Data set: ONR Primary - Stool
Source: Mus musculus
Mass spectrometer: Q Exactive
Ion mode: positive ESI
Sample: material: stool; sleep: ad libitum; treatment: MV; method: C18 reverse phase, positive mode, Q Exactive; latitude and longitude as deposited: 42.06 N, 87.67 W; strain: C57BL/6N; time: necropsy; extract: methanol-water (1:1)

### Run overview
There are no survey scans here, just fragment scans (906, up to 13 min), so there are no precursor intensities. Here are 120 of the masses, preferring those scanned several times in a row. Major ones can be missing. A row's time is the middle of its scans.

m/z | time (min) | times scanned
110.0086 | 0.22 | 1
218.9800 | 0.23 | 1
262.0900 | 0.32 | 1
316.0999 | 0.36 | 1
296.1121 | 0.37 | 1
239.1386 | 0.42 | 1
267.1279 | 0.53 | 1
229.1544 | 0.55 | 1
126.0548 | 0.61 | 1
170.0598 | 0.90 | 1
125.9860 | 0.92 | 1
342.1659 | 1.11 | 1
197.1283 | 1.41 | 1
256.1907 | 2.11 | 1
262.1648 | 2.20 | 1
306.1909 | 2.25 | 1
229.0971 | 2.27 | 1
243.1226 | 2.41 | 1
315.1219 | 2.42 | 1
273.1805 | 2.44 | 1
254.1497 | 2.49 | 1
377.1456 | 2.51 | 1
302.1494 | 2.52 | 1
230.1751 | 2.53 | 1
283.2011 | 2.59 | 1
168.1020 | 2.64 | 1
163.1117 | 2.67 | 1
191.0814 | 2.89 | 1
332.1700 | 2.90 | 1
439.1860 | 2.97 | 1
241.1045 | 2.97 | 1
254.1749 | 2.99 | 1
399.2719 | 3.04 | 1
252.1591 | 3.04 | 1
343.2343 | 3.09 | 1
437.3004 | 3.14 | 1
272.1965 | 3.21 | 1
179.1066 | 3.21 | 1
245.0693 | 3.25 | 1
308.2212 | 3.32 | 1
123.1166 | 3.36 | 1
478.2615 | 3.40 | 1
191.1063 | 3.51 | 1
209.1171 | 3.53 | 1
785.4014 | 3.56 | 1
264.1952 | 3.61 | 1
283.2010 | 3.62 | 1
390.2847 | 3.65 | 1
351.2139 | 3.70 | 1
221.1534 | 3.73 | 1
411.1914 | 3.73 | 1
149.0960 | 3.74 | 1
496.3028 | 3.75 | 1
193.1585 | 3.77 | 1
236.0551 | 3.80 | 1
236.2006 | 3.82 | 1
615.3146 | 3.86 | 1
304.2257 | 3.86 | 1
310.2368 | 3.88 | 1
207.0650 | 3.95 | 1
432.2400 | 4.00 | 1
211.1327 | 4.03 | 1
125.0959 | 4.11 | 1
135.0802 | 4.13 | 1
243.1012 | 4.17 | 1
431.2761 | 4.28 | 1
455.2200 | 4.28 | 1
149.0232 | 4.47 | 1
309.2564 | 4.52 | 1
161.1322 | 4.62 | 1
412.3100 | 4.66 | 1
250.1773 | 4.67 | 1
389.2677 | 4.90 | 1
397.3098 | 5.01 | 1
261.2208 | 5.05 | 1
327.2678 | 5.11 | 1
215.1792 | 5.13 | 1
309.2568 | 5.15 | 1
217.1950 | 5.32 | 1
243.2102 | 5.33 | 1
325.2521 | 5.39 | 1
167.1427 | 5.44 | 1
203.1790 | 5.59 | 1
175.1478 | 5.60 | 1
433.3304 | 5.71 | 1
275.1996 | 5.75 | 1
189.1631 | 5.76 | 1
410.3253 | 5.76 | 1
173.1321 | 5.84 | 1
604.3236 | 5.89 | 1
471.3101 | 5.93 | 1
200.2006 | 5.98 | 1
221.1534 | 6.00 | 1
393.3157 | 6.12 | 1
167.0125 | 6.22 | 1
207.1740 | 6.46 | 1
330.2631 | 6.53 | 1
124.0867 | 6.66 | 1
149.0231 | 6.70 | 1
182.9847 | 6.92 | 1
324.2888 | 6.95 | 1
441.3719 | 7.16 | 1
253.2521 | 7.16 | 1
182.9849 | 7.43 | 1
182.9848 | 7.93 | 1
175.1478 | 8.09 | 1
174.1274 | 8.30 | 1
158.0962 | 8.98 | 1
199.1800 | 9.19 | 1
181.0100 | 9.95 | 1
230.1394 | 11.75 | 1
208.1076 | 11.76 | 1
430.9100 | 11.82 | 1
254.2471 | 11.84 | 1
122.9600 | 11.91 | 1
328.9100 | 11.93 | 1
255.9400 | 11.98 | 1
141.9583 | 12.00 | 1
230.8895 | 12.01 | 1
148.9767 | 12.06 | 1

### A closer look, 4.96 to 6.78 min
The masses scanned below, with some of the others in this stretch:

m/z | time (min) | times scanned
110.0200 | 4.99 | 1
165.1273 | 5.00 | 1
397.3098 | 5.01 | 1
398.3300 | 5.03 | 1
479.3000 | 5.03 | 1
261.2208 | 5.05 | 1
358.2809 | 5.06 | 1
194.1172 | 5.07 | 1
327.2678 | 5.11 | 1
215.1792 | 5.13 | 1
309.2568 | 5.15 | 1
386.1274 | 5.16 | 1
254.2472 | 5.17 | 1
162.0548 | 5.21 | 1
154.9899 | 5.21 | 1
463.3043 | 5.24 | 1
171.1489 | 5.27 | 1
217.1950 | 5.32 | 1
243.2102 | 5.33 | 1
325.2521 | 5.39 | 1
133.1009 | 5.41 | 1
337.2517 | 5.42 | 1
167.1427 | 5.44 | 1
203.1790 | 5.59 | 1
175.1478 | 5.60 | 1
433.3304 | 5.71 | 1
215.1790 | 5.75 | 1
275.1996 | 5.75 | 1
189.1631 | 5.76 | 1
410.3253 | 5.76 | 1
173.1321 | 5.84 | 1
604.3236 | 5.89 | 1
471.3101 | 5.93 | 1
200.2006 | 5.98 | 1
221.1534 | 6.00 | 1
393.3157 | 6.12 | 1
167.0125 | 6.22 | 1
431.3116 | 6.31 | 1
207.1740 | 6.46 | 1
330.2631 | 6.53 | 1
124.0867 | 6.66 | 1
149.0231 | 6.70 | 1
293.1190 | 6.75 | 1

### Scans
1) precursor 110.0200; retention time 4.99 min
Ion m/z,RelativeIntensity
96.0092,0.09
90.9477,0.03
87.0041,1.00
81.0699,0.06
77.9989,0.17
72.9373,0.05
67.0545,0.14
Unassigned.

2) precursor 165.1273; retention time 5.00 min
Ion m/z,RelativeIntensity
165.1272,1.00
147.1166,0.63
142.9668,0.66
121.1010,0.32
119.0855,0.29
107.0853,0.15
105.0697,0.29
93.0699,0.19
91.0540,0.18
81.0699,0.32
Ion formula C11H17O+; adduct and structure open. (p = 1.00).
Annotated peaks:
165.1272 C11H17O+ (precursor)
147.1166 C11H15+ loss of H2O
121.1010 C9H13+ loss of C2H4O
119.0855 C9H11+ loss of C2H6O
107.0853 C8H11+ loss of C3H6O
105.0697 C8H9+ loss of C3H8O
93.0699 C7H9+ loss of C4H8O
91.0540 C7H7+ loss of C4H10O
81.0699 C6H9+ loss of C5H8O

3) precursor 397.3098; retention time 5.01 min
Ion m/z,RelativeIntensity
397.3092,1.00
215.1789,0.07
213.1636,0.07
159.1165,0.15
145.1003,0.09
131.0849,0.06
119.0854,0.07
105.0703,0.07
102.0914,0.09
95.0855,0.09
Ion formula probably C27H41O2+. (p = 0.57).
Annotated peaks:
397.3092 C27H41O2+ (precursor)
215.1789 C16H23+
213.1636 C16H21+
159.1165 C12H15+
145.1003 C11H13+
131.0849 C10H11+
119.0854 C9H11+
105.0703 C8H9+
95.0855 C7H11+

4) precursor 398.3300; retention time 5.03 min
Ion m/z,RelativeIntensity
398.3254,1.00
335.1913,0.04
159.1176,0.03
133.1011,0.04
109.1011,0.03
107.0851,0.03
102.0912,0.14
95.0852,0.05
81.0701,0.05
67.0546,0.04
Fragments with one fitting formula: 133.1011 C10H13+, 109.1011 C8H13+, 107.0851 C8H11+, 102.0912 C5H12NO+, 95.0852 C7H11+, 81.0701 C6H9+, 67.0546 C5H7+.

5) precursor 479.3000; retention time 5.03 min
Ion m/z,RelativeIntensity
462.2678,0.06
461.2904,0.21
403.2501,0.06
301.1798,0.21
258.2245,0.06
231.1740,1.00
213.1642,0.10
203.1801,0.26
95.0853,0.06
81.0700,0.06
Ion formula probably C27H43O7+. (p = 0.83).
Annotated peaks:
461.2904 C27H41O6+ loss of H2O
301.1798 C19H25O3+
231.1740 C16H23O+
213.1642 C16H21+
203.1801 C15H23+
95.0853 C7H11+
81.0700 C6H9+

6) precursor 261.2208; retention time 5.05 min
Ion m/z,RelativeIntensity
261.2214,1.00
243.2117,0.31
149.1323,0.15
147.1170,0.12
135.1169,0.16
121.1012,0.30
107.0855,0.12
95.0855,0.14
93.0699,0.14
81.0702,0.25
Ion formula C18H29O+; adduct and structure open. (p = 1.00).
Annotated peaks:
261.2214 C18H29O+ (precursor)
149.1323 C11H17+
147.1170 C11H15+
135.1169 C10H15+
121.1012 C9H13+
107.0855 C8H11+
95.0855 C7H11+
93.0699 C7H9+
81.0702 C6H9+

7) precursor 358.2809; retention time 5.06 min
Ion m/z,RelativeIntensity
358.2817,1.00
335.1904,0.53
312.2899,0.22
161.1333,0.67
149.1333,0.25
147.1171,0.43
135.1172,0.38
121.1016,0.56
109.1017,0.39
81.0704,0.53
Ion formula probably C24H37O2+. What was isolated is the M+1 isotope of that ion. (p = 0.74)

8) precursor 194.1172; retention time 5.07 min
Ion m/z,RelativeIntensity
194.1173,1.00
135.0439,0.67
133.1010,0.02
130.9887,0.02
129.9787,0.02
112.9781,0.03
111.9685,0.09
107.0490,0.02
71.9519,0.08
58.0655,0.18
C11H16NO2+; most likely C11H16NO2 as [M]+. No structure assigned. (p = 0.79).
Possible structures for C11H16NO2 [M]+ (probability):
(4-carboxyphenyl)methyl-trimethylazanium, C[N+](C)(C)Cc1ccc(C(=O)O)cc1, p=0.48
(3-carboxyphenyl)methyl-trimethylazanium, C[N+](C)(C)Cc1cccc(C(=O)O)c1, p=0.03
other, p=0.49
Annotated peaks:
194.1173 C11H16NO2+ (precursor)
135.0439 C8H7O2+ loss of C3H9N
58.0655 C3H8N+

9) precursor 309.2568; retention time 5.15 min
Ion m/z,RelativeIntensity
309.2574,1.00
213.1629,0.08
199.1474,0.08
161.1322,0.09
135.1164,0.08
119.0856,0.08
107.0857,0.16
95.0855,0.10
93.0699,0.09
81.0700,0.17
Ion formula probably C23H33+. This scan alone may not settle the call. (p = 0.70).
Annotated peaks:
309.2574 C23H33+ (precursor)
213.1629 C16H21+ loss of C7H12
199.1474 C15H19+
161.1322 C12H17+
135.1164 C10H15+
119.0856 C9H11+
107.0857 C8H11+
95.0855 C7H11+
93.0699 C7H9+
81.0700 C6H9+

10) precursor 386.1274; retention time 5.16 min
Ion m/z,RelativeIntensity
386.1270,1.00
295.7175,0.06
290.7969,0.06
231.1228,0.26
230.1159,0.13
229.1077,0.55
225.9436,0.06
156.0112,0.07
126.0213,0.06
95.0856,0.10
C18H20N5O3S+; most likely C18H19N5O3S as [M+H]+. No structure assigned. (p = 0.80).
Possible structures for C18H19N5O3S [M+H]+ (probability):
Nc1ccc(S(=O)(=O)Nc2nc3ccccc3nc2N2CCOCC2)cc1, p=0.30
other, p=0.70
Annotated peaks:
386.1270 C18H20N5O3S+ (precursor)
230.1159 C12H14N4O+•
229.1077 C12H13N4O+
156.0112 C6H6NO2S+
126.0213 C2H8NO3S+
95.0856 C7H11+

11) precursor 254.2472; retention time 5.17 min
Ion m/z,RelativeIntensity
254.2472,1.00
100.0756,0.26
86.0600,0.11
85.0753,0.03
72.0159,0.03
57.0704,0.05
C16H32NO+; most likely C16H31NO as [M+H]+. No structure assigned. (p = 0.72).
Possible structures for C16H31NO [M+H]+ (probability):
1-Dodecyl-2-pyrrolidinone, CCCCCCCCCCCCN1CCCC1=O, p=0.07
1-undecylpiperidin-2-one, CCCCCCCCCCCN1CCCCC1=O, p=0.03
other, p=0.90
Annotated peaks:
254.2472 C16H32NO+ (precursor)
100.0756 C5H10NO+
86.0600 C4H8NO+
57.0704 C4H9+

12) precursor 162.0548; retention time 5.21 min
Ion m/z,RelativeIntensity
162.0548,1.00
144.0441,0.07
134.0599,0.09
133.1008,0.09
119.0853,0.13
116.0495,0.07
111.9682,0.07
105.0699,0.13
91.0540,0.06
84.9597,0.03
C9H8NO2+; most likely C9H7NO2 as [M+H]+. No structure assigned.

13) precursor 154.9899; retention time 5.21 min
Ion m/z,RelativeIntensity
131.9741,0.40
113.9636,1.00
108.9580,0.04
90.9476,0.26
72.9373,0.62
Likely inorganic or metal-containing ion. (p = 0.80)

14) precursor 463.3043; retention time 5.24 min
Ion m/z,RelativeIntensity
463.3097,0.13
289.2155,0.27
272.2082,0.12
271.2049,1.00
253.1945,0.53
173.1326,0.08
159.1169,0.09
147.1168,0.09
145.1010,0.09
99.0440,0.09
C27H43O6+; most likely C27H42O6 as [M+H]+. No structure assigned. (p = 0.84).
Annotated peaks:
463.3097 C27H43O6+ (precursor)
289.2155 C19H29O2+
271.2049 C19H27O+
253.1945 C19H25+
173.1326 C13H17+
159.1169 C12H15+
147.1168 C11H15+
145.1010 C11H13+
99.0440 C5H7O2+

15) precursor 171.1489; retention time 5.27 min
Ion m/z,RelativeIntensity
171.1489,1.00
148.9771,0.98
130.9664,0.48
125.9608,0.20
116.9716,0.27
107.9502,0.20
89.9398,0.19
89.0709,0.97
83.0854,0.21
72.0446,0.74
Ion formula probably C9H19N2O+.

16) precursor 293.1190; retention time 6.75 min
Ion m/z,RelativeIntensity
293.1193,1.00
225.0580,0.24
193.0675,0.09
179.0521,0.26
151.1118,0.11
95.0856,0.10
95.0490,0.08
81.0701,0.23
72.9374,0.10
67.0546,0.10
Fragments with one fitting formula: 151.1118 C10H15O+, 95.0856 C7H11+, 95.0490 C6H7O+, 81.0701 C6H9+, 67.0546 C5H7+. Candidate ion formulas, none certain: C16H21O3S+ 0.33.

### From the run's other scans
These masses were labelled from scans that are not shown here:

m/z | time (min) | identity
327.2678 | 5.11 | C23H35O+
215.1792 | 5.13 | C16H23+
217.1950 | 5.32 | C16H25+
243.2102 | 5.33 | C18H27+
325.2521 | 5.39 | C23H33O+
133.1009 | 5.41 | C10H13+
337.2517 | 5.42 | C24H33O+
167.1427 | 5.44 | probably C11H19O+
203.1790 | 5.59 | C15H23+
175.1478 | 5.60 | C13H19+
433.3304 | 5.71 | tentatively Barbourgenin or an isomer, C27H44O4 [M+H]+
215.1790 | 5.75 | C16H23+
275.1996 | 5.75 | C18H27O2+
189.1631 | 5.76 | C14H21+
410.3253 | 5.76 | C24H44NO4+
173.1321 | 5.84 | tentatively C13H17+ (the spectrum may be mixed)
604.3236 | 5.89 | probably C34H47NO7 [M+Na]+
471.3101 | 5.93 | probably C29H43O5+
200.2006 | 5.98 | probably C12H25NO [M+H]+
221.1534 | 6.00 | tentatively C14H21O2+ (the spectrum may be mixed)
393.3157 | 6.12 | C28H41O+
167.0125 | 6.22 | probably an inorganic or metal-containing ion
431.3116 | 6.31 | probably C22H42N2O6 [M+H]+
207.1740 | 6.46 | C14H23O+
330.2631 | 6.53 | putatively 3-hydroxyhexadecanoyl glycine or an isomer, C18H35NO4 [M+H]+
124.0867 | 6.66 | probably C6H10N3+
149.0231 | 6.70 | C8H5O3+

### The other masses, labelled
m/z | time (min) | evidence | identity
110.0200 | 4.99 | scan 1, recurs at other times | no label (perhaps background, or a peak's tail)
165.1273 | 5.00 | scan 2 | C11H17O+
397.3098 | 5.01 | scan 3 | tentatively C27H41O2+
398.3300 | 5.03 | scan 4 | no label
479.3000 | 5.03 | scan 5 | tentatively C27H43O7+
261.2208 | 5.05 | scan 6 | C18H29O+
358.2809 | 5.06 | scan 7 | perhaps an isotope peak of C24H37O2+
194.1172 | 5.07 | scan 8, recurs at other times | probably C11H16NO2 [M]+ (perhaps background, or a peak's tail)
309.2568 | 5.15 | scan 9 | tentatively C23H33+
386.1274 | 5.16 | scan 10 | probably C18H19N5O3S [M+H]+
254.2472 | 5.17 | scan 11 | probably C16H31NO [M+H]+
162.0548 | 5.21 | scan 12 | probably C9H7NO2 [M+H]+
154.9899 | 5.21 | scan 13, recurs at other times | probably an inorganic or metal-containing ion (perhaps background, or a peak's tail)
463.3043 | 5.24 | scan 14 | probably C27H42O6 [M+H]+
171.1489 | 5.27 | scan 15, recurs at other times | tentatively C9H19N2O+ (perhaps background, or a peak's tail)
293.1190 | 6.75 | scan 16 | no label